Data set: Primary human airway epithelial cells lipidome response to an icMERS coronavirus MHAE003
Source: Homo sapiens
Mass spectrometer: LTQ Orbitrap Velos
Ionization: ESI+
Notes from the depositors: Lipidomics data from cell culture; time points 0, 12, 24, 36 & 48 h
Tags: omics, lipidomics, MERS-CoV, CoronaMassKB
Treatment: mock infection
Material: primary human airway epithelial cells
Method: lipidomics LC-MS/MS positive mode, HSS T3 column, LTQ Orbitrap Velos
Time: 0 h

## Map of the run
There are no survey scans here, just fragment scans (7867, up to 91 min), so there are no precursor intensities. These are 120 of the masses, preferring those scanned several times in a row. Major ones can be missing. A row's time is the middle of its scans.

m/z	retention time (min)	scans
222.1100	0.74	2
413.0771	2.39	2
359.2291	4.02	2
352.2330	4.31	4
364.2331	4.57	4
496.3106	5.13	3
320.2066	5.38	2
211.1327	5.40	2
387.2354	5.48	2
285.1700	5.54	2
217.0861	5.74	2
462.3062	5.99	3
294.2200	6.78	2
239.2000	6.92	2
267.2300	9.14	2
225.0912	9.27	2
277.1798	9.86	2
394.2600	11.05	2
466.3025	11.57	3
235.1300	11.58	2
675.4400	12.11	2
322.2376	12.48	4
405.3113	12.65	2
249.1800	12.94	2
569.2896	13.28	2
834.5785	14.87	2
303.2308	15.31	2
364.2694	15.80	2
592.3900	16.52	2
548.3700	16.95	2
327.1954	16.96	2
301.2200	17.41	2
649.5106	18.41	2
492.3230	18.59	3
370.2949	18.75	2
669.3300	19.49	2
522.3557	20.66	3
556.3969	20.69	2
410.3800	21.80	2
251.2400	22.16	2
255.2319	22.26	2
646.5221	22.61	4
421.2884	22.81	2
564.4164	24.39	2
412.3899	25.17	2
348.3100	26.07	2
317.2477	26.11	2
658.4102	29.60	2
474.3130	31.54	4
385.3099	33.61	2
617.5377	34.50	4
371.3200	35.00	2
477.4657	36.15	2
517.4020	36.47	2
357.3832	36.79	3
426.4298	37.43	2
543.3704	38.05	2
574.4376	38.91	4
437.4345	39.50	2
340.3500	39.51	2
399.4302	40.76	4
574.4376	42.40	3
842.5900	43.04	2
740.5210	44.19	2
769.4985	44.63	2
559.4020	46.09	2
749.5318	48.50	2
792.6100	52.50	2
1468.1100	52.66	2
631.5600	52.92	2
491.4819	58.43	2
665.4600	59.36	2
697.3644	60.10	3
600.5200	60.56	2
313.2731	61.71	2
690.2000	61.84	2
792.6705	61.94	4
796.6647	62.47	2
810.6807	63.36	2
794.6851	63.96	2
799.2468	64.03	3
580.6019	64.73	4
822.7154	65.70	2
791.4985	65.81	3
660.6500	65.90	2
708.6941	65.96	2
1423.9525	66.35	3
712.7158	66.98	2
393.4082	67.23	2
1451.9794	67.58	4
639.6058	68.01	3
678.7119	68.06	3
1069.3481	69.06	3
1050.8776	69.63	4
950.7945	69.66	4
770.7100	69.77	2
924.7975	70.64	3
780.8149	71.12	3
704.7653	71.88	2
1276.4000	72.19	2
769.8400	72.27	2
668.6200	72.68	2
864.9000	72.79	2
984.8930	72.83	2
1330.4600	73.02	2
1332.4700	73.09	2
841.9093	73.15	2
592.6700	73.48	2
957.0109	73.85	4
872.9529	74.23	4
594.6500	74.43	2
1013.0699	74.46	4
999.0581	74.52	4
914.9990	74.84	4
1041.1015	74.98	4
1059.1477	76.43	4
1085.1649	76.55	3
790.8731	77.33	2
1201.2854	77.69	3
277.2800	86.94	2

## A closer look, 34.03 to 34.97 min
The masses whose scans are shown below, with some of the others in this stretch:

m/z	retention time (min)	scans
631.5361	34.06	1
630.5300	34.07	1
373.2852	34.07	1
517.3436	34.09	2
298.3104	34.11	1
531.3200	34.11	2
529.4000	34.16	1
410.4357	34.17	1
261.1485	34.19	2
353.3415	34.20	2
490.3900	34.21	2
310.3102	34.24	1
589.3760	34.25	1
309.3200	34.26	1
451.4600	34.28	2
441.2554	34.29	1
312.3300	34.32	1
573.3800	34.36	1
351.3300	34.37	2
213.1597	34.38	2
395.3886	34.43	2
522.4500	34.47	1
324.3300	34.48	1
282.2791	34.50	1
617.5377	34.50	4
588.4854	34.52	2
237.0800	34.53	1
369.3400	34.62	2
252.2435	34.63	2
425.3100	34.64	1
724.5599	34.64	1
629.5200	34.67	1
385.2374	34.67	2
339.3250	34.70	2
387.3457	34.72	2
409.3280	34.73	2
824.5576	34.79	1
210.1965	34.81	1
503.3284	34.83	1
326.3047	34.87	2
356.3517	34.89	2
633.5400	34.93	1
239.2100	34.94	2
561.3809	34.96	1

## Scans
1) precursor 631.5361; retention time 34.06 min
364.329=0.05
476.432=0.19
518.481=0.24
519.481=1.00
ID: Likely inorganic or metal-containing ion. This scan alone may not settle the call.

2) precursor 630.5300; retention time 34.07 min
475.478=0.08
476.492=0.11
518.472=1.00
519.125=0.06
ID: Likely inorganic or metal-containing ion. This scan alone may not settle the call.

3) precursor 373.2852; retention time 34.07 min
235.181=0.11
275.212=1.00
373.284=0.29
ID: Ion C23H37N2O2+, likely [M+H]+ of C23H36N2O2; structure open.
Peaks:
  235.181 C14H23N2O+
  275.212 C17H27N2O+ (C6H10O lost)
  373.284 precursor

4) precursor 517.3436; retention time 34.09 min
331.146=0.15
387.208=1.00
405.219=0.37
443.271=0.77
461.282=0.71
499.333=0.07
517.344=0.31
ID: Precursor loses C4H8 to 461.282. Formula candidates: C31H50O4P+ 0.43; C33H45N2O3+ 0.13. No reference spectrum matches.

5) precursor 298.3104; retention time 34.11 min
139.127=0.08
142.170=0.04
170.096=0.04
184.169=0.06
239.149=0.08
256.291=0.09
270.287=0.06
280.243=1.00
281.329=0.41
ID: Ion formula probably C19H40NO+.

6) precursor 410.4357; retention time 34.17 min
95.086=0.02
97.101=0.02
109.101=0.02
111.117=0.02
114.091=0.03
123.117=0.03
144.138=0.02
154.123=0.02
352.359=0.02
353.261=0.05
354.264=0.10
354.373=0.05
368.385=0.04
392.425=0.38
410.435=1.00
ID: Ion C27H56NO+, likely [M+H]+ of C27H55NO; structure open.
Peaks:
  95.086 C7H11+
  97.101 C7H13+
  109.101 C8H13+
  111.117 C8H15+
  114.091 C6H12NO+
  123.117 C9H15+
  144.138 C8H18NO+
  352.359 C23H46NO+ (C4H10 lost)
  354.373 C23H48NO+ (C4H8 lost)
  392.425 C27H54N+ (H2O lost)
  410.435 precursor

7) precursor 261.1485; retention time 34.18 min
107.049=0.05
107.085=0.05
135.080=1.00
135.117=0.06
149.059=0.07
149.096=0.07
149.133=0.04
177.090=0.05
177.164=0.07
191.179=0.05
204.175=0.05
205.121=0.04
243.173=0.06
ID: The ion is C16H21O3+.
Peaks:
  107.049 C7H7O+
  107.085 C8H11+
  135.080 C9H11O+
  135.117 C10H15+
  149.059 C9H9O2+
  149.096 C10H13O+
  149.133 C11H17+
  177.090 C11H13O2+ (C5H8O lost)
  177.164 C13H21+ (C3O3 lost)
  205.121 C13H17O2+ (C3H4O lost)

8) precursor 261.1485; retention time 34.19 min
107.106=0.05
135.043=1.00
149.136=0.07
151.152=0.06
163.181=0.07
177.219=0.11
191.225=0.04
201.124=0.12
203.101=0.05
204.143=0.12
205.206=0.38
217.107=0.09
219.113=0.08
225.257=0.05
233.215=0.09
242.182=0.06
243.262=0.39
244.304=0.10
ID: Ion formula probably C16H21O3+. Much of the strong signal is not assigned to this ion.

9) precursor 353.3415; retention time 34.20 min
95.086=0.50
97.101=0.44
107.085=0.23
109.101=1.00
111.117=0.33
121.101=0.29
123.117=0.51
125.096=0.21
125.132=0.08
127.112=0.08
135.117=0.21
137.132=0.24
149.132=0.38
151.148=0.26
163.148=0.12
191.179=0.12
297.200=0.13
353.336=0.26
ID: Ion C23H45O2+, likely [M+H]+ of C23H44O2; structure open.
Peaks:
  95.086 C7H11+
  97.101 C7H13+
  107.085 C8H11+
  109.101 C8H13+
  111.117 C8H15+
  121.101 C9H13+
  123.117 C9H15+
  125.096 C8H13O+
  125.132 C9H17+
  127.112 C8H15O+
  135.117 C10H15+
  137.132 C10H17+
  149.132 C11H17+
  151.148 C11H19+
  163.148 C12H19+
  191.179 C14H23+

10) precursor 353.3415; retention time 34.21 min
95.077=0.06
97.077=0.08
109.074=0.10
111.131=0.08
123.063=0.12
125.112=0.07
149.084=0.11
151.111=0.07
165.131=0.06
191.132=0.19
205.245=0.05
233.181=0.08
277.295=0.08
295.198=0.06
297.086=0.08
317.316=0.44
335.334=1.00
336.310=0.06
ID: Ion formula probably C23H45O2+.

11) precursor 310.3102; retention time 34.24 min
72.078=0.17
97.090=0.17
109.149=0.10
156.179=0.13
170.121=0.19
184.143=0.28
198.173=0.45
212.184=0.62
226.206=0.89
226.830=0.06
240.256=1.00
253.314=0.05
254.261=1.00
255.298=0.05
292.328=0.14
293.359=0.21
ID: Ion formula probably C20H40NO+. Much of the strong signal is not assigned to this ion.

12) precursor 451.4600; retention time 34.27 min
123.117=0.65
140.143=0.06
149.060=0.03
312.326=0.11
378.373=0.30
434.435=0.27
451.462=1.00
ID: Ion C29H59N2O+, likely [M+H]+ of C29H58N2O; structure open.
Chance of each structure for C29H58N2O [M+H]+:
  CCCCCCCCCCCCCCCCCCCC(=O)NC1CC(C)(C)NC(C)(C)C1 (in silico) (19%)
  other (81%)
Peaks:
  123.117 C9H15+
  140.143 C9H18N+
  312.326 C20H42NO+
  378.373 C25H48NO+ (C4H11N lost)
  434.435 C29H56NO+ (NH3 lost)
  451.462 precursor

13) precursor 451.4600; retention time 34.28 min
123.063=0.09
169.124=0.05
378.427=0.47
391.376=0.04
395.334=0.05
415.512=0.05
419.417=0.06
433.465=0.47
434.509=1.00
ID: The ion is C29H59N2O+. This scan alone may not settle the call. Much of the strong signal is not assigned to this ion.

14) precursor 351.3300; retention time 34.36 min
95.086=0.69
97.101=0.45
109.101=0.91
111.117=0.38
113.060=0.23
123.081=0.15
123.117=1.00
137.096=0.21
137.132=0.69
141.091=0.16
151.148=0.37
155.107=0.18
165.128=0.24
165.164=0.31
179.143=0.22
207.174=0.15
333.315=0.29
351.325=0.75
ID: Low-mass fragments fit 151.148 C11H19+, 137.132 C10H17+, 123.117 C9H15+, 111.117 C8H15+, 109.101 C8H13+, 97.101 C7H13+, 95.086 C7H11+. Formula: undetermined. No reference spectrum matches.

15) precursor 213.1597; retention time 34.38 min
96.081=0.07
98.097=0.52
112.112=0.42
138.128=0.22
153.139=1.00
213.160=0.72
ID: Ion C11H21N2O2+, likely [M+H]+ of C11H20N2O2; structure open.
Peaks:
  96.081 C6H10N+
  98.097 C6H12N+
  112.112 C7H14N+
  138.128 C9H16N+ (C2H5NO2 lost)
  153.139 C9H17N2+ (C2H4O2 lost)
  213.160 precursor

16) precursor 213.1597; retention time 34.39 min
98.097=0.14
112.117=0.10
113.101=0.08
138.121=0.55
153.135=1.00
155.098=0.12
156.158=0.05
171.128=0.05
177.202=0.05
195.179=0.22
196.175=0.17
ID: Ion formula probably C11H21N2O2+. Much of the strong signal is not assigned to this ion.

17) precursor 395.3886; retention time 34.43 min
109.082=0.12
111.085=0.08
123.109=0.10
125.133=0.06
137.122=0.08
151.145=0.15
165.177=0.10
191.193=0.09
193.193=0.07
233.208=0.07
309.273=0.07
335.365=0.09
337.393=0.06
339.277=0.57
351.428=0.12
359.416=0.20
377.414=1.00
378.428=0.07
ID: The ion is C26H51O2+. This scan alone may not settle the call. Much of the strong signal is not assigned to this ion.

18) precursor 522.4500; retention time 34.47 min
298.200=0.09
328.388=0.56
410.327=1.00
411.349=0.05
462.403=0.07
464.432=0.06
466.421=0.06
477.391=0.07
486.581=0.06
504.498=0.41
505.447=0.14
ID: Ion formula probably C32H60NO4+.
Peaks:
  298.200 C16H28NO4+
  410.327 C24H44NO4+
  411.349 C25H47O4+
  477.391 C30H53O4+ (C2H7N lost)
  505.447 C32H59NO3+•

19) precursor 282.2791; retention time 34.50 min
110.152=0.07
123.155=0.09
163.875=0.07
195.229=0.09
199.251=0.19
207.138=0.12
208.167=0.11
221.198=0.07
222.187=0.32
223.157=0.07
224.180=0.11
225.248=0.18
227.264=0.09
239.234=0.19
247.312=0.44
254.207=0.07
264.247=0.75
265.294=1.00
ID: Ion formula probably C18H36NO+. Much of the strong signal is not assigned to this ion.

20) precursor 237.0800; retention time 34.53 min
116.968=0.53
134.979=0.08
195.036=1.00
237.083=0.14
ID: Likely inorganic or metal-containing ion.

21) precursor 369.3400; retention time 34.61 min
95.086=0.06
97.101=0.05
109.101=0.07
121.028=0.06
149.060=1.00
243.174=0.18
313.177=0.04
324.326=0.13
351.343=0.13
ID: Low-mass fragments fit 109.101 C8H13+, 95.086 C7H11+. Formula: undetermined. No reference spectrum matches.

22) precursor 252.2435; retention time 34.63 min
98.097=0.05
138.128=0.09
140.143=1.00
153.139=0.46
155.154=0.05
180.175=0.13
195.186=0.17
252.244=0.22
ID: Ion C15H30N3+, likely [M+H]+ of C15H29N3; structure open.
Peaks:
  98.097 C6H12N+
  138.128 C9H16N+
  140.143 C9H18N+
  153.139 C9H17N2+ (C6H13N lost)
  155.154 C9H19N2+ (C6H11N lost)
  180.175 C12H22N+ (C3H8N2 lost)
  195.186 C12H23N2+ (C3H7N lost)
  252.244 precursor

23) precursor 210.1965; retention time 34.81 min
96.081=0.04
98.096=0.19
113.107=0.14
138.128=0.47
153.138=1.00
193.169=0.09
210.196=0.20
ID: Ion C12H24N3+, likely [M+H]+ of C12H23N3; structure open.
Peaks:
  96.081 C6H10N+
  98.096 C6H12N+
  113.107 C6H13N2+ (C6H11N lost)
  138.128 C9H16N+ (C3H8N2 lost)
  153.138 C9H17N2+ (C3H7N lost)
  193.169 C12H21N2+ (NH3 lost)
  210.196 precursor

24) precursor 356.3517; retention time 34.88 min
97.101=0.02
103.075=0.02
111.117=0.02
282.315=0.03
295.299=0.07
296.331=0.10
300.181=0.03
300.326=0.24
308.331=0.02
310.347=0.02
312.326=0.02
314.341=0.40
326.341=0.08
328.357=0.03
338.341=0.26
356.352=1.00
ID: Ion C22H46NO2+, likely [M+H]+ of C22H45NO2; structure open.
Peaks:
  97.101 C7H13+
  103.075 C5H11O2+
  111.117 C8H15+
  282.315 C19H40N+ (C3H6O2 lost)
  295.299 C20H39O+ (C2H7NO lost)
  296.331 C20H42N+ (C2H4O2 lost)
  300.326 C19H42NO+ (C3H4O lost)
  308.331 C21H42N+ (CH4O2 lost)
  310.347 C21H44N+ (CH2O2 lost)
  312.326 C20H42NO+ (C2H4O lost)
  314.341 C20H44NO+ (C2H2O lost)
  326.341 C21H44NO+ (CH2O lost)
  328.357 C21H46NO+ (CO lost)
  338.341 C22H44NO+ (H2O lost)
  356.352 precursor

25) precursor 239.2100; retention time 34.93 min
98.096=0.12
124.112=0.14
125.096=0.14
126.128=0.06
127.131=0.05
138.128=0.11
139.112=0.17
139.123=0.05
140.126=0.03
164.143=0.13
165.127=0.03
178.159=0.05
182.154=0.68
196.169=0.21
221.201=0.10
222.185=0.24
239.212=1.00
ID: The ion is C14H27N2O+.
Peaks:
  98.096 C6H12N+
  124.112 C8H14N+
  125.096 C8H13O+
  126.128 C8H16N+
  138.128 C9H16N+
  139.112 C9H15O+
  139.123 C8H15N2+
  164.143 C11H18N+ (C3H9NO lost)
  165.127 C11H17O+ (C3H10N2 lost)
  178.159 C12H20N+ (C2H7NO lost)
  182.154 C11H20NO+ (C3H7N lost)
  196.169 C12H22NO+ (C2H5N lost)
  221.201 C14H25N2+ (H2O lost)
  222.185 C14H24NO+ (NH3 lost)
  239.212 precursor

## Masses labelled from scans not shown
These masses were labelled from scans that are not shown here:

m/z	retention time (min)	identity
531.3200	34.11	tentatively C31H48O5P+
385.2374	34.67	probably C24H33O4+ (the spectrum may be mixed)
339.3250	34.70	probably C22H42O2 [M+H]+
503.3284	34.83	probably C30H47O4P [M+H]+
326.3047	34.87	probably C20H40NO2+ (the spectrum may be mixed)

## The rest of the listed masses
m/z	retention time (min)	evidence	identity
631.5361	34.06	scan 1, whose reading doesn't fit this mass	unassigned
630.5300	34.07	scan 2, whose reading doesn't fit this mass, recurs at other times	unassigned (perhaps background, or a peak's tail)
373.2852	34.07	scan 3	probably C23H36N2O2 [M+H]+
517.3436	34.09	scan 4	unassigned
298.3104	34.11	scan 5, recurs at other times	tentatively C19H40NO+ (perhaps background, or a peak's tail)
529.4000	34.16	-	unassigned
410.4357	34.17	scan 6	probably C27H55NO [M+H]+
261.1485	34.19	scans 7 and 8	C16H21O3+
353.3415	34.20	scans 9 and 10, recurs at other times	probably C23H44O2 [M+H]+ (perhaps background, or a peak's tail)
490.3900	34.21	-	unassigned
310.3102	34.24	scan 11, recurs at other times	tentatively C20H40NO+ (the spectrum may be mixed) (perhaps background, or a peak's tail)
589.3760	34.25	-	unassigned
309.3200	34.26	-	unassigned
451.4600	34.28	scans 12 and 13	probably C29H58N2O [M+H]+
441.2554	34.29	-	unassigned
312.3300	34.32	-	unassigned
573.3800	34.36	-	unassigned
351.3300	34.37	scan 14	unassigned
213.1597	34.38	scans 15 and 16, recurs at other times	probably C11H20N2O2 [M+H]+ (perhaps background, or a peak's tail)
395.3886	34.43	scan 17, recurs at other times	probably C26H51O2+ (the spectrum may be mixed) (perhaps background, or a peak's tail)
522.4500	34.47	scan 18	tentatively C32H60NO4+
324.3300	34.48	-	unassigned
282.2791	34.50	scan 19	tentatively C18H36NO+ (the spectrum may be mixed)
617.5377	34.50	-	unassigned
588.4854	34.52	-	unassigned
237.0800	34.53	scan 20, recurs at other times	probably an inorganic or metal-containing ion (perhaps background, or a peak's tail)
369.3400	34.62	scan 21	unassigned
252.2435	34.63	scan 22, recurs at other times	probably C15H29N3 [M+H]+ (perhaps background, or a peak's tail)
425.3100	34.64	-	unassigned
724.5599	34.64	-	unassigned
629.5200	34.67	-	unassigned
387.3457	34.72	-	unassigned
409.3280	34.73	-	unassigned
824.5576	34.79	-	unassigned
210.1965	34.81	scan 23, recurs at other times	probably C12H23N3 [M+H]+ (perhaps background, or a peak's tail)
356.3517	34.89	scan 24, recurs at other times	probably C22H45NO2 [M+H]+ (perhaps background, or a peak's tail)
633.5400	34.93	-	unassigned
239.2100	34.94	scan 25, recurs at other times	C14H27N2O+ (perhaps background, or a peak's tail)
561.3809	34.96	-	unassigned